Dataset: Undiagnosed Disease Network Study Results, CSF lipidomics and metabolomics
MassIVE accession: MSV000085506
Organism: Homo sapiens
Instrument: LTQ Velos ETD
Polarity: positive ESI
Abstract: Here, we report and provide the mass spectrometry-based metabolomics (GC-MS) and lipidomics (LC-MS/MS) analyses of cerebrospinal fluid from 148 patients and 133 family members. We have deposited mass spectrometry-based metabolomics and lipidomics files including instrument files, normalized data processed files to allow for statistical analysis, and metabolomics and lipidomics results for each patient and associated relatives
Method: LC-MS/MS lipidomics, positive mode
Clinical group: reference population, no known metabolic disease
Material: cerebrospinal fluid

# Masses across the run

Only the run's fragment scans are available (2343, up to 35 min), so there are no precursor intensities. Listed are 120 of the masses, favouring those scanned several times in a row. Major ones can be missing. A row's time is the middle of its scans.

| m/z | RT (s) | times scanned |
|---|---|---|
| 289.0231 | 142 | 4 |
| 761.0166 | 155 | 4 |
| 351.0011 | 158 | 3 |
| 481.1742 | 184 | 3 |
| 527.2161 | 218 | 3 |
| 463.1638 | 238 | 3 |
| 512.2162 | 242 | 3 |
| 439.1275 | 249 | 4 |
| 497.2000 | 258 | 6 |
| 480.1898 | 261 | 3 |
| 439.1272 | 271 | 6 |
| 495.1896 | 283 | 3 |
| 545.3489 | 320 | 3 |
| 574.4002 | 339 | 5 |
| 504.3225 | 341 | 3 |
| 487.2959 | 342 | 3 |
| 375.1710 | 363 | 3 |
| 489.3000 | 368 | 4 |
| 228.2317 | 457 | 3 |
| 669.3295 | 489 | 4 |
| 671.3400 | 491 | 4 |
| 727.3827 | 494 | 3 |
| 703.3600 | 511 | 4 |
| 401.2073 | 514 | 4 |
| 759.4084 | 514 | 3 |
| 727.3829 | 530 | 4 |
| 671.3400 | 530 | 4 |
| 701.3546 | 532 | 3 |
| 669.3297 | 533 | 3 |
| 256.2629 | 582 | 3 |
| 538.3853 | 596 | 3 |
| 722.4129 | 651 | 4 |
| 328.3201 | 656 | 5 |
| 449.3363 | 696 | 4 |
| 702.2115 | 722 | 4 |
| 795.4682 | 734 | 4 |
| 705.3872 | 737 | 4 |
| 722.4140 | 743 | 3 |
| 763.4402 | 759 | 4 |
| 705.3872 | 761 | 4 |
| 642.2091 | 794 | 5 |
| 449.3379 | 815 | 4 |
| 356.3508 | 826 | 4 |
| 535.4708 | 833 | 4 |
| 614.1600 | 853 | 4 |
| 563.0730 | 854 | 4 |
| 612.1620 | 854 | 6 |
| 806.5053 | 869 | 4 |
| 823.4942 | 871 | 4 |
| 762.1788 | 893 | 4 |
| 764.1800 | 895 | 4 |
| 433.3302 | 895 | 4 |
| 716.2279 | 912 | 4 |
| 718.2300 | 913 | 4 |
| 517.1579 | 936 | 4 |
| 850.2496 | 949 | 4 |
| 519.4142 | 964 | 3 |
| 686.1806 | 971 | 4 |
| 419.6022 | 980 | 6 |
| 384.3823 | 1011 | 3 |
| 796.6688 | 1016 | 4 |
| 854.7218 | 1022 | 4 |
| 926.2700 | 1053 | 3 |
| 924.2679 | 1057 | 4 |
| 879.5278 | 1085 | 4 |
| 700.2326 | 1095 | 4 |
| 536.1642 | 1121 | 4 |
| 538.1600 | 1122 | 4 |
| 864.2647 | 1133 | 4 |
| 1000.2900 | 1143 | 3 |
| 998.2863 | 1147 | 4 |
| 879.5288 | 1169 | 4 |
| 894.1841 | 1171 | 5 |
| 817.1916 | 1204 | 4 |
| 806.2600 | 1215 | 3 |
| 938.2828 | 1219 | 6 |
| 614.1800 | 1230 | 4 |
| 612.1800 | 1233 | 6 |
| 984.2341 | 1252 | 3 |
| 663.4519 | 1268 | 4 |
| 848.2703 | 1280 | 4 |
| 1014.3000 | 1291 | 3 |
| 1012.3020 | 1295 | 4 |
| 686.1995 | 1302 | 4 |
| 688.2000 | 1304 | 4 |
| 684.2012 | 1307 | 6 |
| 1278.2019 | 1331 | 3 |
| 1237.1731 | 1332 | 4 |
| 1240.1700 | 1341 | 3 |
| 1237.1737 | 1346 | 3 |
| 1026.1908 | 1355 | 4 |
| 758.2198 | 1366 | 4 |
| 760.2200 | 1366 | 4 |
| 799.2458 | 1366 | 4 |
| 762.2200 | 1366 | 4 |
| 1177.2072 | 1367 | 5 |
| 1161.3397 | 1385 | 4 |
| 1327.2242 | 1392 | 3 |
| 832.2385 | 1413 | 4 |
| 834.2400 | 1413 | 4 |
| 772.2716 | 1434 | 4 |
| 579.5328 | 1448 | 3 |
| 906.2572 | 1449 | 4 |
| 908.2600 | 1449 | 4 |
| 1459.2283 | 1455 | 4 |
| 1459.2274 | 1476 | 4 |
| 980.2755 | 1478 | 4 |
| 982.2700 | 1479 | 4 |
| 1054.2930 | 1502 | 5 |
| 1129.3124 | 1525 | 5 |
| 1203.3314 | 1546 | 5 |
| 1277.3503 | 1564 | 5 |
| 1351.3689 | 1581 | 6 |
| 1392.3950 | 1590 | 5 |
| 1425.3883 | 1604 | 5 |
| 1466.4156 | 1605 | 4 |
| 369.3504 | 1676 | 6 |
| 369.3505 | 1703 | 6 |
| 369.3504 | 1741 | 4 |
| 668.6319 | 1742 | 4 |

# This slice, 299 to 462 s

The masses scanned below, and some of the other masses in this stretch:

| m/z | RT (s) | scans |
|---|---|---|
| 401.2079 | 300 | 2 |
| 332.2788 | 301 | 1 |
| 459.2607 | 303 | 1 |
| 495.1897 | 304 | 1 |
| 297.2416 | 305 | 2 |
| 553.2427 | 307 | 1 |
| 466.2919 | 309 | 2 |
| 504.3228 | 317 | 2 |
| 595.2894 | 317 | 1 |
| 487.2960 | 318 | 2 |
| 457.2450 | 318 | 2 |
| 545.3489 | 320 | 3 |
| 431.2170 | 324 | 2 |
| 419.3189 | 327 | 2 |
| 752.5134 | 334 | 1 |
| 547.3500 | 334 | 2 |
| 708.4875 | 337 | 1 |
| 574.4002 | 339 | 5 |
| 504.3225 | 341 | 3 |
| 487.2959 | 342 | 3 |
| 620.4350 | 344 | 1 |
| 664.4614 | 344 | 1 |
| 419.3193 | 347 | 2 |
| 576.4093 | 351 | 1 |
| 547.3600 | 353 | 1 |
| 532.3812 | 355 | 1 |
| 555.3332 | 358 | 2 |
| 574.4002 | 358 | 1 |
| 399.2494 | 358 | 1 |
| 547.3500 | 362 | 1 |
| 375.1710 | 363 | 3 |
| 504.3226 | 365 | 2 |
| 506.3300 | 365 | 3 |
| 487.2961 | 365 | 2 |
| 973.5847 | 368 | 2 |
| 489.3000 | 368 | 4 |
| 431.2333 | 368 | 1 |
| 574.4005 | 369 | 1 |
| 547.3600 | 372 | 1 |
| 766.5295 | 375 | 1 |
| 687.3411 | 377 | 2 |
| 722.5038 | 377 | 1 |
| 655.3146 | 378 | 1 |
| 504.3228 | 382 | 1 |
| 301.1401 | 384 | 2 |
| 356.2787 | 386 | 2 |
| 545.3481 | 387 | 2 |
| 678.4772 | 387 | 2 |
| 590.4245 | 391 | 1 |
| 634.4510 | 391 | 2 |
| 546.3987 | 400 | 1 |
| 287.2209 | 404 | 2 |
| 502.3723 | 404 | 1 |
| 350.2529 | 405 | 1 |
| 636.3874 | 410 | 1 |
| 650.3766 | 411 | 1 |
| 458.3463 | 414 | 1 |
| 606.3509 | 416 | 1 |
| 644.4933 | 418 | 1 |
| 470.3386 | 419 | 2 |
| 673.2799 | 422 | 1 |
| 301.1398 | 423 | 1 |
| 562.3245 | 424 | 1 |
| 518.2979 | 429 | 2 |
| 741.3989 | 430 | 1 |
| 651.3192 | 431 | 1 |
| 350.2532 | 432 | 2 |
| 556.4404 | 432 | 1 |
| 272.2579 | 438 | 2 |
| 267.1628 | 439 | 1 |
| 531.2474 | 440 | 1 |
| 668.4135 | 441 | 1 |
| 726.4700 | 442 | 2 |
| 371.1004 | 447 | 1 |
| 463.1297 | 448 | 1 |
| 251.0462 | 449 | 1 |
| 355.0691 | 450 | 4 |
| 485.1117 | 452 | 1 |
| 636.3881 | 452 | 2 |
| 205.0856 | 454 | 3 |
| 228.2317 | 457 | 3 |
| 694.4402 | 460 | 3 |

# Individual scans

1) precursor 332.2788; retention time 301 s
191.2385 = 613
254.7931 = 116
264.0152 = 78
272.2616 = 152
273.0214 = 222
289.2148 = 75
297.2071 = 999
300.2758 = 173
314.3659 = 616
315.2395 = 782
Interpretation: Tentative composition C18H38NO4+. Much of the strong signal is not assigned to this ion.

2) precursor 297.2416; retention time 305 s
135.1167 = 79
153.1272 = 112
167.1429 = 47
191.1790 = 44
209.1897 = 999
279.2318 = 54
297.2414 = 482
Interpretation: Fragment formulas: 209.1897 C14H25O+, 153.1272 C10H17O+, 135.1167 C10H15+. Ion formula C18H33O3+; adduct and structure open.

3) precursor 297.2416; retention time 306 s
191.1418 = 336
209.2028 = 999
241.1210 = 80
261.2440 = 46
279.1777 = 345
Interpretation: Ion formula C18H33O3+; adduct and structure open. A better scan would help confirm this. Much of the strong signal is not assigned to this ion.

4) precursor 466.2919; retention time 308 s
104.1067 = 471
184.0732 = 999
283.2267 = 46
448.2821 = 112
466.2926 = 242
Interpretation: Assigned product ions: 448.2821 C22H43NO6P+, 283.2267 C17H31O3+, 184.0732 C5H15NO4P+, 104.1067 C5H14NO+. LPC 14:1, C22H44NO7P, [M+H]+; lysophosphatidylcholine by its class-specific fragments. Double-bond position and branching are not determined.

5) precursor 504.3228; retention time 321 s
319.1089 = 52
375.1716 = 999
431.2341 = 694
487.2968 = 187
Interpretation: Peaks explained: 487.2968 C29H44O4P+, 431.2341 C25H36O4P+, 375.1716 C21H28O4P+, 319.1089 C17H20O4P+. Tentative composition C29H47NO4P+.
Ranked candidates for C29H43O4P [M+NH4]+: CC(C)(C)c1cc2c(c(C(C)(C)C)c1)OP(=O)(O)Oc1c(cc(C(C)(C)C)cc1C(C)(C)C)C2: 47% | none of these: 53%

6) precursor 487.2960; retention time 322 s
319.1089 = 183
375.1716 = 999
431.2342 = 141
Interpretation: Assigned ions: 431.2342 C25H36O4P+, 375.1716 C21H28O4P+, 319.1089 C17H20O4P+. Tentatively CC(C)(C)c1cc2c(c(C(C)(C)C)c1)OP(=O)(O)Oc1c(cc(C(C)(C)C)cc1C(C)(C)C)C2 (C29H43O4P, [M+H]+). Likely class: Organic phosphoric acids and derivatives.
Ranked candidates for C29H43O4P [M+H]+: CC(C)(C)c1cc2c(c(C(C)(C)C)c1)OP(=O)(O)Oc1c(cc(C(C)(C)C)cc1C(C)(C)C)C2: 54% | CC(C)(C)c1ccc2c(C(C)(C)C)c1Cc1c(C(C)(C)C)ccc(c1C(C)(C)C)OP(=O)(O)O2: 4% | COP1(=O)Oc2c(cc(C(C)(C)C)cc2C(C)(C)C)-c2cc(C(C)(C)C)cc(C(C)(C)C)c2O1: 4% | CC(C)(C)c1cc2c(c(C(C)(C)C)c1)Cc1c(cc(C(C)(C)C)cc1C(C)(C)C)OP(=O)(O)O2: 4% | none of these: 34%

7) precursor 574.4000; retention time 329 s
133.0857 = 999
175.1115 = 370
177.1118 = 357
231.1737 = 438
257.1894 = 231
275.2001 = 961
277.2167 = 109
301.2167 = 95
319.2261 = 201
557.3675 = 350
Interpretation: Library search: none. No confident formula. By mass alone: 133.0857 C6H13O3+. Often a marker: 133.0857 (polyethylene glycol unit); isomers are possible.

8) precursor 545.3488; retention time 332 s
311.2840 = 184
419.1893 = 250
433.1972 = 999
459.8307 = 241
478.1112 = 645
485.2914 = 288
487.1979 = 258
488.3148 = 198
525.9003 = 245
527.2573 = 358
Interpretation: Tentative composition C31H50N2O4P+. Another ion of the same compound would help confirm this. Much of the strong signal is not assigned to this ion.

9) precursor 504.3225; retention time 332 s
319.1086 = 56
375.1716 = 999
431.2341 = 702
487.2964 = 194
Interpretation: Assigned product ions: 431.2341 C25H36O4P+, 375.1716 C21H28O4P+. Tentative composition C29H47NO4P+.
Ranked candidates for C29H43O4P [M+NH4]+: CC(C)(C)c1cc2c(c(C(C)(C)C)c1)OP(=O)(O)Oc1c(cc(C(C)(C)C)cc1C(C)(C)C)C2: 47% | none of these: 53%

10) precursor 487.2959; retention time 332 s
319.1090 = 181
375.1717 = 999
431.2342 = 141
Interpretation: Peaks explained: 375.1717 C21H28O4P+, 319.1090 C17H20O4P+. Tentatively CC(C)(C)c1cc2c(c(C(C)(C)C)c1)OP(=O)(O)Oc1c(cc(C(C)(C)C)cc1C(C)(C)C)C2 (C29H43O4P, [M+H]+). Likely class: Organic phosphoric acids and derivatives.
Ranked candidates for C29H43O4P [M+H]+: CC(C)(C)c1cc2c(c(C(C)(C)C)c1)OP(=O)(O)Oc1c(cc(C(C)(C)C)cc1C(C)(C)C)C2: 54% | CC(C)(C)c1ccc2c(C(C)(C)C)c1Cc1c(C(C)(C)C)ccc(c1C(C)(C)C)OP(=O)(O)O2: 4% | COP1(=O)Oc2c(cc(C(C)(C)C)cc2C(C)(C)C)-c2cc(C(C)(C)C)cc(C(C)(C)C)c2O1: 4% | CC(C)(C)c1cc2c(c(C(C)(C)C)c1)Cc1c(cc(C(C)(C)C)cc1C(C)(C)C)OP(=O)(O)O2: 4% | none of these: 34%

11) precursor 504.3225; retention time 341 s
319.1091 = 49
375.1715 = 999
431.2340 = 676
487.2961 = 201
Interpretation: Appears at about the same time as scan 10, and together they fit one molecule, C29H43O4P, as [M+H]+ there and [M+NH4]+ here. That would make the ion C29H47NO4P+.
Ranked candidates for C29H43O4P [M+NH4]+: CC(C)(C)c1cc2c(c(C(C)(C)C)c1)OP(=O)(O)Oc1c(cc(C(C)(C)C)cc1C(C)(C)C)C2: 47% | none of these: 53%

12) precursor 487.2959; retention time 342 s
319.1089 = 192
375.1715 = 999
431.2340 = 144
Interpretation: Tentatively CC(C)(C)c1cc2c(c(C(C)(C)C)c1)OP(=O)(O)Oc1c(cc(C(C)(C)C)cc1C(C)(C)C)C2 (C29H43O4P, [M+H]+). Likely class: Organic phosphoric acids and derivatives.
Ranked candidates for C29H43O4P [M+H]+: CC(C)(C)c1cc2c(c(C(C)(C)C)c1)OP(=O)(O)Oc1c(cc(C(C)(C)C)cc1C(C)(C)C)C2: 54% | CC(C)(C)c1ccc2c(C(C)(C)C)c1Cc1c(C(C)(C)C)ccc(c1C(C)(C)C)OP(=O)(O)O2: 4% | COP1(=O)Oc2c(cc(C(C)(C)C)cc2C(C)(C)C)-c2cc(C(C)(C)C)cc(C(C)(C)C)c2O1: 4% | CC(C)(C)c1cc2c(c(C(C)(C)C)c1)Cc1c(cc(C(C)(C)C)cc1C(C)(C)C)OP(=O)(O)O2: 4% | none of these: 34%

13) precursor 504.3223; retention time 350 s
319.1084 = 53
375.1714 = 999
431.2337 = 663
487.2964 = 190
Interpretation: This mass peaks at the same time as that of scan 10, and the two masses fit one molecule, C29H43O4P, as [M+H]+ there and [M+NH4]+ here. So this ion is probably C29H47NO4P+.
Ranked candidates for C29H43O4P [M+NH4]+: CC(C)(C)c1cc2c(c(C(C)(C)C)c1)OP(=O)(O)Oc1c(cc(C(C)(C)C)cc1C(C)(C)C)C2: 47% | none of these: 53%

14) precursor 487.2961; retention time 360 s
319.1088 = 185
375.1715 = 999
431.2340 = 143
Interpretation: Peaks explained: 431.2340 C25H36O4P+, 375.1715 C21H28O4P+, 319.1088 C17H20O4P+. Tentatively CC(C)(C)c1cc2c(c(C(C)(C)C)c1)OP(=O)(O)Oc1c(cc(C(C)(C)C)cc1C(C)(C)C)C2 (C29H43O4P, [M+H]+). Likely class: Organic phosphoric acids and derivatives.
Ranked candidates for C29H43O4P [M+H]+: CC(C)(C)c1cc2c(c(C(C)(C)C)c1)OP(=O)(O)Oc1c(cc(C(C)(C)C)cc1C(C)(C)C)C2: 54% | CC(C)(C)c1ccc2c(C(C)(C)C)c1Cc1c(C(C)(C)C)ccc(c1C(C)(C)C)OP(=O)(O)O2: 4% | COP1(=O)Oc2c(cc(C(C)(C)C)cc2C(C)(C)C)-c2cc(C(C)(C)C)cc(C(C)(C)C)c2O1: 4% | CC(C)(C)c1cc2c(c(C(C)(C)C)c1)Cc1c(cc(C(C)(C)C)cc1C(C)(C)C)OP(=O)(O)O2: 4% | none of these: 34%

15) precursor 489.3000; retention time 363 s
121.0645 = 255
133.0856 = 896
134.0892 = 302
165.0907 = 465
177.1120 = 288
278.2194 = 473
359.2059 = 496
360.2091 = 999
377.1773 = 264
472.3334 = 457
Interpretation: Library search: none. No confident formula. By mass alone: 133.0856 C6H13O3+, 121.0645 C8H9O+. Often a marker: 133.0856 (polyethylene glycol unit); isomers are possible.

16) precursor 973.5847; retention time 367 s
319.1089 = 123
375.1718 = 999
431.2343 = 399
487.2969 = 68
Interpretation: Appears at about the same time as scan 14, and the two masses fit one molecule, C29H43O4P, as [M+H]+ there and [2M+H]+ here. That would make the ion C58H87O8P2+.

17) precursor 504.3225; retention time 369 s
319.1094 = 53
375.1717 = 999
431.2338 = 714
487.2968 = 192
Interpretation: Elutes with scan 14, and the two masses fit one molecule, C29H43O4P, as [M+H]+ there and [M+NH4]+ here. The ion is then C29H47NO4P+.
Ranked candidates for C29H43O4P [M+NH4]+: CC(C)(C)c1cc2c(c(C(C)(C)C)c1)OP(=O)(O)Oc1c(cc(C(C)(C)C)cc1C(C)(C)C)C2: 47% | none of these: 53%

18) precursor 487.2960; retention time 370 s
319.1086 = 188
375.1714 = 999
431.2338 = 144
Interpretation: Peaks explained: 431.2338 C25H36O4P+, 375.1714 C21H28O4P+, 319.1086 C17H20O4P+. Tentatively CC(C)(C)c1cc2c(c(C(C)(C)C)c1)OP(=O)(O)Oc1c(cc(C(C)(C)C)cc1C(C)(C)C)C2 (C29H43O4P, [M+H]+). Likely class: Organic phosphoric acids and derivatives.
Ranked candidates for C29H43O4P [M+H]+: CC(C)(C)c1cc2c(c(C(C)(C)C)c1)OP(=O)(O)Oc1c(cc(C(C)(C)C)cc1C(C)(C)C)C2: 54% | CC(C)(C)c1ccc2c(C(C)(C)C)c1Cc1c(C(C)(C)C)ccc(c1C(C)(C)C)OP(=O)(O)O2: 4% | COP1(=O)Oc2c(cc(C(C)(C)C)cc2C(C)(C)C)-c2cc(C(C)(C)C)cc(C(C)(C)C)c2O1: 4% | CC(C)(C)c1cc2c(c(C(C)(C)C)c1)Cc1c(cc(C(C)(C)C)cc1C(C)(C)C)OP(=O)(O)O2: 4% | none of these: 34%

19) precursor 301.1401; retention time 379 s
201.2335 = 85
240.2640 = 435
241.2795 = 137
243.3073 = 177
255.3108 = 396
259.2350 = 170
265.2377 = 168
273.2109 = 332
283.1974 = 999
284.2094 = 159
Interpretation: Ion formula C16H22NaO4+; adduct and structure open. Another ion of the same compound would help confirm this.

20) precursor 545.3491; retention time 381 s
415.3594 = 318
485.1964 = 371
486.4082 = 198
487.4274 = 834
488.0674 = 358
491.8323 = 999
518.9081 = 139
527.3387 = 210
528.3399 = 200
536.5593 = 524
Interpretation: Tentative composition C31H50N2O4P+. Another ion of the same compound would help confirm this. Much of the strong signal is not assigned to this ion.

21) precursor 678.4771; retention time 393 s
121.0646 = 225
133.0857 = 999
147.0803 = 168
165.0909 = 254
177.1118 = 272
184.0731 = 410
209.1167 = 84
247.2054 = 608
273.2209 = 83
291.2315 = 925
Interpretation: Peaks explained: 291.2315 C19H31O2+, 247.2054 C17H27O+, 177.1118 C8H17O4+, 165.0909 C10H13O2+, 133.0857 C6H13O3+, 121.0646 C8H9O+. C35H68NO11+ fits the precursor's mass; [M+NH4]+ of C35H64O11. Structure not assigned.

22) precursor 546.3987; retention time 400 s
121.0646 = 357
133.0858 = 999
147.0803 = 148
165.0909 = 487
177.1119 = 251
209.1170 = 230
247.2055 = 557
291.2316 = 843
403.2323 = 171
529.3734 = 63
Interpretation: Fragments: 291.2316 C19H31O2+, 247.2055 C17H27O+, 165.0909 C10H13O2+, 121.0646 C8H9O+. Tentatively CCCCCCCCCc1ccc(OCCOCCOCCOCCOCCOCCOCCO)cc1 or a related isomer (C29H52O8, [M+NH4]+).
Ranked candidates for C29H52O8 [M+NH4]+: CCCCCCCCCc1ccc(OCCOCCOCCOCCOCCOCCOCCO)cc1: 21% | CCCCCCC(C)(C)c1ccc(OCCOCCOCCOCCOCCOCCOCCO)cc1: 17% | none of these: 62%

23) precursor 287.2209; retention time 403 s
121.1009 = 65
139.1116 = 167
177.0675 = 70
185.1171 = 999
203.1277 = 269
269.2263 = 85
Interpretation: Assigned product ions: 203.1277 C10H19O4+, 185.1171 C10H17O3+, 139.1116 C9H15O+, 121.1009 C9H13+. C16H31O4+; most likely C16H30O4 as [M+H]+. No structure assigned. Likely class: Fatty Acyls.
Ranked candidates for C16H30O4 [M+H]+: Diisopropyl sebacate, CC(C)OC(=O)CCCCCCCCC(=O)OC(C)C: 24% | none of these: 76%

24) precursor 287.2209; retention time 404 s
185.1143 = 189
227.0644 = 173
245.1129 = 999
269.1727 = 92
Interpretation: Ion formula C16H31O4+; adduct and structure open. A better scan would help confirm this. Much of the strong signal is not assigned to this ion.

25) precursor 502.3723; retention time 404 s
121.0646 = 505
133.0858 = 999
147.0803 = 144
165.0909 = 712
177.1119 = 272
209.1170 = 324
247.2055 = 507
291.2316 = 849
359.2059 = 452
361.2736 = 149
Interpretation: Assigned ions: 359.2059 C18H31O7+, 247.2055 C17H27O+, 209.1170 C12H17O3+, 165.0909 C10H13O2+, 147.0803 C10H11O+, 121.0646 C8H9O+. Tentatively CCCCCCCCCc1ccc(OCCOCCOCCOCCOCCOCCO)cc1 or a related isomer (C27H48O7, [M+NH4]+). Likely class: Benzene and substituted derivatives.
Ranked candidates for C27H48O7 [M+NH4]+: CCCCCCCCCc1ccc(OCCOCCOCCOCCOCCOCCO)cc1: 37% | CCCCCCC(C)(C)c1ccc(OCCOCCOCCOCCOCCOCCO)cc1: 29% | CCC(C)CCC(CC)c1ccc(OCCOCCOCCOCCOCCOCCO)cc1: 4% | none of these: 30%

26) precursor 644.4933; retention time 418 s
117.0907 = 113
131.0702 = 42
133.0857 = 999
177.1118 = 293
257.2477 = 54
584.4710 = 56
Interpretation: Fragment formulas: 177.1118 C8H17O4+, 133.0857 C6H13O3+, 117.0907 C6H13O2+. Tentatively CCCCCCCCCCCCOCCOCCOCCOCCOCCOCCOCCOCCOCCOCCO or a related isomer (C32H66O11, [M+NH4]+). Likely class: Organooxygen compounds.

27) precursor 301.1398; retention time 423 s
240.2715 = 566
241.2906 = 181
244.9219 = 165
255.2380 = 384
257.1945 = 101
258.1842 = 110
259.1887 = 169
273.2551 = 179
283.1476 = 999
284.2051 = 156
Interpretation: Ion formula C16H22NaO4+; adduct and structure open. Another ion of the same compound would help confirm this.

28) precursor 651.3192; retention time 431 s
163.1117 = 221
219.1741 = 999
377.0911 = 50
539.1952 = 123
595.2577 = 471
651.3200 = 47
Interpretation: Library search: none. Candidate ion formulas, none certain: C30H51O15+, score 0.54; C28H52NaO15+, score 0.28. If right, neutral C30H50O15, [M+H]+. Under C30H51O15+: fragment formulas: 595.2577 C26H43O15+, 219.1741 C15H23O+, 163.1117 C11H15O+. Neutral losses: C4H8 to 595.2577.

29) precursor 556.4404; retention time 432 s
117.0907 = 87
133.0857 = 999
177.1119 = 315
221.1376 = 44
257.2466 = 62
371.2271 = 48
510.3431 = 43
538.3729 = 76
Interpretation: Fragments: 177.1119 C8H17O4+, 133.0857 C6H13O3+, 117.0907 C6H13O2+. Tentatively Octaethylene glycol monododecyl ether, CCCCCCCCCCCCOCCOCCOCCOCCOCCOCCOCCOCCO or a related isomer (C28H58O9, [M+NH4]+). Likely class: Organooxygen compounds.

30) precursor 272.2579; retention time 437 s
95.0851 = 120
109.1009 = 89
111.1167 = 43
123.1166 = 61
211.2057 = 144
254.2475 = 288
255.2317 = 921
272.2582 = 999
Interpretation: Neutral losses: H3N (ammonia) to 255.2317, H2O (water) to 254.2475. Tentative: Myristoyl Ethanolamide (C16H33NO2, [M+H]+), CCCCCCCCCCCCCC(=O)NCCO, or a close isomer. Chain isomers are possible. Compound class: Organonitrogen compounds.

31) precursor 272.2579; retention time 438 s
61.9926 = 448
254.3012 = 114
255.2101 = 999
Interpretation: Ion formula C16H34NO2+; adduct and structure open. Much of the strong signal is not assigned to this ion.

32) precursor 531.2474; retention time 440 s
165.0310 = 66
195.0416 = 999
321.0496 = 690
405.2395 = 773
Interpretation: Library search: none. Candidate ion formulas, none certain: C22H45O10P2+, score 0.17.

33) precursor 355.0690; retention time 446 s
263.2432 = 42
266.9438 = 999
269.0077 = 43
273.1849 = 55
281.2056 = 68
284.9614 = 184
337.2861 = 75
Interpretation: Likely inorganic or metal-containing ion.

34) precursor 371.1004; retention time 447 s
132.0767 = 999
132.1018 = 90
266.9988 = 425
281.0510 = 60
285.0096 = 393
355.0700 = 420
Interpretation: Likely siloxane background ion.

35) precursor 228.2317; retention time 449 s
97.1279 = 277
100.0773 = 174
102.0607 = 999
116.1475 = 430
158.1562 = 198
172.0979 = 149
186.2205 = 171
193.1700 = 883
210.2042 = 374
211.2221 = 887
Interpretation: Ion formula C14H30NO+; adduct and structure open. A better scan would help confirm this. Much of the strong signal is not assigned to this ion.

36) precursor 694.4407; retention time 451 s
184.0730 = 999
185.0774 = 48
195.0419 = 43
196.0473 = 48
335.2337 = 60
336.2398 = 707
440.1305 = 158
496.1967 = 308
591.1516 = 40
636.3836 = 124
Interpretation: Fragment formulas: 335.2337 C17H36O4P+, 195.0419 C6H12O5P+, 184.0730 C5H15NO4P+. [M+H]+ of PC 30:6, C38H64NO8P (rule-based lipid annotation).

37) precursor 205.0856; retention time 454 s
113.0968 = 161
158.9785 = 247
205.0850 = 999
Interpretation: Tentative composition C12H13O3+. A better scan would help confirm this.

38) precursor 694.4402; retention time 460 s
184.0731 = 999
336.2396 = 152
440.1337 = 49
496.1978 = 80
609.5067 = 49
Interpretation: [M+H]+ of PC 30:6, C38H64NO8P (rule-based lipid annotation).

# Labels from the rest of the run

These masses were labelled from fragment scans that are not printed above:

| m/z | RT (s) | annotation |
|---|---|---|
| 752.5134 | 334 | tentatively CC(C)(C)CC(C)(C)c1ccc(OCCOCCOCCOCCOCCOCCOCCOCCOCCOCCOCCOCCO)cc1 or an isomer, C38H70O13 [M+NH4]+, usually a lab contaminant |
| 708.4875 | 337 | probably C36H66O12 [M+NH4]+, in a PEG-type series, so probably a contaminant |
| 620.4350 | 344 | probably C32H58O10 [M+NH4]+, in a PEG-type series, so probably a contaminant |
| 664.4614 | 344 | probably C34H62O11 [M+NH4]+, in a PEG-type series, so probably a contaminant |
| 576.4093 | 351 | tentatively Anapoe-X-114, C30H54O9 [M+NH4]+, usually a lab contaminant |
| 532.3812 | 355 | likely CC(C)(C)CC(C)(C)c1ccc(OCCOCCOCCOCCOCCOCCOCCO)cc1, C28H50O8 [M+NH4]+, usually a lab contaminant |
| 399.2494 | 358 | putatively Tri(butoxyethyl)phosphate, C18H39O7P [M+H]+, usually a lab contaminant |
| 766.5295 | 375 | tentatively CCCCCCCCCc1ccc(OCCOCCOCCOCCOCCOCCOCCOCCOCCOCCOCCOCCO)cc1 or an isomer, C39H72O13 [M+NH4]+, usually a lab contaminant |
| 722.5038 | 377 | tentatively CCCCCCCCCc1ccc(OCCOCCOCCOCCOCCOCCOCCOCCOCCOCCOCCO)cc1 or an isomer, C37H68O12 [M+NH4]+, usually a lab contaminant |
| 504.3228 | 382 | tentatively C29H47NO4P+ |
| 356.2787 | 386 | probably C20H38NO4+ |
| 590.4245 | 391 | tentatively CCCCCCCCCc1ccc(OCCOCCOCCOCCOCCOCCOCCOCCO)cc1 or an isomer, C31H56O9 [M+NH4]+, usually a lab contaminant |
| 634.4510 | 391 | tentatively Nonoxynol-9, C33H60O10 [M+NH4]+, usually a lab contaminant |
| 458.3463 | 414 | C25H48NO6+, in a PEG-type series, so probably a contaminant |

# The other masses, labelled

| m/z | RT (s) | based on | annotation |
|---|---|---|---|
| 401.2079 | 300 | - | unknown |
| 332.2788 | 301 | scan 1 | tentatively C18H38NO4+ (the spectrum may be mixed) |
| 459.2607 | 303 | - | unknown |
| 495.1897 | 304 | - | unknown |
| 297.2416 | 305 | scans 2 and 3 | C18H33O3+ |
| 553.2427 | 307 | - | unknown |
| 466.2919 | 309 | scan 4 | LPC 14:1, C22H44NO7P [M+H]+ |
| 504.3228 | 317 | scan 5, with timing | probably [M+NH4]+ of the molecule that gives 487.2960 (C29H43O4P), usually a lab contaminant |
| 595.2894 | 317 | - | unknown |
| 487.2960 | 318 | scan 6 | tentatively CC(C)(C)c1cc2c(c(C(C)(C)C)c1)OP(=O)(O)Oc1c(cc(C(C)(C)C)cc1C(C)(C)C)C2, C29H43O4P [M+H]+, usually a lab contaminant |
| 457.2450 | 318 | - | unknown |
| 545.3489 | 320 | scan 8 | tentatively C31H50N2O4P+ (the spectrum may be mixed) |
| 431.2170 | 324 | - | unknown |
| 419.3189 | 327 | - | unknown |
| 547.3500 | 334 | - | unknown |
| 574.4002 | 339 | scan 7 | unknown |
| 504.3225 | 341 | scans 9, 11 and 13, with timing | probably [M+NH4]+ of the molecule that gives 487.2959 (C29H43O4P), usually a lab contaminant |
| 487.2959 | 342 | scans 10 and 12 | tentatively CC(C)(C)c1cc2c(c(C(C)(C)C)c1)OP(=O)(O)Oc1c(cc(C(C)(C)C)cc1C(C)(C)C)C2, C29H43O4P [M+H]+, usually a lab contaminant |
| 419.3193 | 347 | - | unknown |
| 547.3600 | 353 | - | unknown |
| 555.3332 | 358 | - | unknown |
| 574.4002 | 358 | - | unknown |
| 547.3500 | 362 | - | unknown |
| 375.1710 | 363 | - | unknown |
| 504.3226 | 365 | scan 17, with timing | probably [M+NH4]+ of the molecule that gives 487.2961 (C29H43O4P), usually a lab contaminant |
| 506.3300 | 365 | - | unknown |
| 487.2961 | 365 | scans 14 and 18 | tentatively CC(C)(C)c1cc2c(c(C(C)(C)C)c1)OP(=O)(O)Oc1c(cc(C(C)(C)C)cc1C(C)(C)C)C2, C29H43O4P [M+H]+, usually a lab contaminant |
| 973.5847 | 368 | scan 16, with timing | probably [2M+H]+ of the molecule that gives 487.2961 (C29H43O4P), usually a lab contaminant |
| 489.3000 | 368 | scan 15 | unknown |
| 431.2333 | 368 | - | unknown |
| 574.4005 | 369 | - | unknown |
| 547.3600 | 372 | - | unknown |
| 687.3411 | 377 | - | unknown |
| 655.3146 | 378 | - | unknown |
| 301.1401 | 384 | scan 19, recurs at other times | probably C16H22NaO4+ (perhaps background, or a peak's tail) |
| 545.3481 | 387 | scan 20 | tentatively C31H50N2O4P+ (the spectrum may be mixed) |
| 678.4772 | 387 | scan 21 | probably C35H64O11 [M+NH4]+, in a PEG-type series, so probably a contaminant |
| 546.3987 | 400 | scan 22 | tentatively CCCCCCCCCc1ccc(OCCOCCOCCOCCOCCOCCOCCO)cc1 or an isomer, C29H52O8 [M+NH4]+, usually a lab contaminant |
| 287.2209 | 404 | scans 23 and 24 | probably C16H30O4 [M+H]+ |
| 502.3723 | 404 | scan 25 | tentatively CCCCCCCCCc1ccc(OCCOCCOCCOCCOCCOCCO)cc1 or an isomer, C27H48O7 [M+NH4]+, usually a lab contaminant |
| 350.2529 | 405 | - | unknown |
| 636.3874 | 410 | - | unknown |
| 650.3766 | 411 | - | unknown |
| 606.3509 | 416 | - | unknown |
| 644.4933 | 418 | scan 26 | tentatively CCCCCCCCCCCCOCCOCCOCCOCCOCCOCCOCCOCCOCCOCCO or an isomer, C32H66O11 [M+NH4]+, usually a lab contaminant |
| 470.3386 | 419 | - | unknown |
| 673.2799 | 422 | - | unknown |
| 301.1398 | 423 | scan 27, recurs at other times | probably C16H22NaO4+ (perhaps background, or a peak's tail) |
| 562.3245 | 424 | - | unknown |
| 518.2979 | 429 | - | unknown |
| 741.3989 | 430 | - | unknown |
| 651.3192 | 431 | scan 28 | unknown |
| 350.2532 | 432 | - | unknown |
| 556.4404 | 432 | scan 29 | tentatively Octaethylene glycol monododecyl ether or an isomer, C28H58O9 [M+NH4]+, usually a lab contaminant |
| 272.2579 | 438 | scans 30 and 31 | tentatively Myristoyl Ethanolamide or an isomer, C16H33NO2 [M+H]+ |
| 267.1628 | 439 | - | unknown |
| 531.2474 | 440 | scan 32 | unknown |
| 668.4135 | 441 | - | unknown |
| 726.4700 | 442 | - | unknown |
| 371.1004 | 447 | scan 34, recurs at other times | probably a siloxane background ion (perhaps background, or a peak's tail) |
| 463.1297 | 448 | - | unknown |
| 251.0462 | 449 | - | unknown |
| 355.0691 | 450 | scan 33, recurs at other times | probably an inorganic or metal-containing ion (perhaps background, or a peak's tail) |
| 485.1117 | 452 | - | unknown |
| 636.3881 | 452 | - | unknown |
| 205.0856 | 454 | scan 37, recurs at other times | tentatively C12H13O3+ (perhaps background, or a peak's tail) |
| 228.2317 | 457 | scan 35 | probably C14H30NO+ (the spectrum may be mixed) |
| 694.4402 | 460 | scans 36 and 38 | PC 30:6, C38H64NO8P [M+H]+ |

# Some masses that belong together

- At 318 s, 2 masses probably come from one molecule, tentatively CC(C)(C)c1cc2c(c(C(C)(C)C)c1)OP(=O)(O)Oc1c(cc(C(C)(C)C)cc1C(C)(C)C)C2 (C29H43O4P), usually a lab contaminant: 487.2960 [M+H]+ and 504.3228 [M+NH4]+.
- At 342 s, 2 masses probably come from one molecule, tentatively CC(C)(C)c1cc2c(c(C(C)(C)C)c1)OP(=O)(O)Oc1c(cc(C(C)(C)C)cc1C(C)(C)C)C2 (C29H43O4P), usually a lab contaminant: 487.2959 [M+H]+ and 504.3225 [M+NH4]+.
- At 365 s, 3 masses probably come from one molecule, tentatively CC(C)(C)c1cc2c(c(C(C)(C)C)c1)OP(=O)(O)Oc1c(cc(C(C)(C)C)cc1C(C)(C)C)C2 (C29H43O4P), usually a lab contaminant: 487.2961 [M+H]+, 504.3226 [M+NH4]+ and 973.5847 [2M+H]+.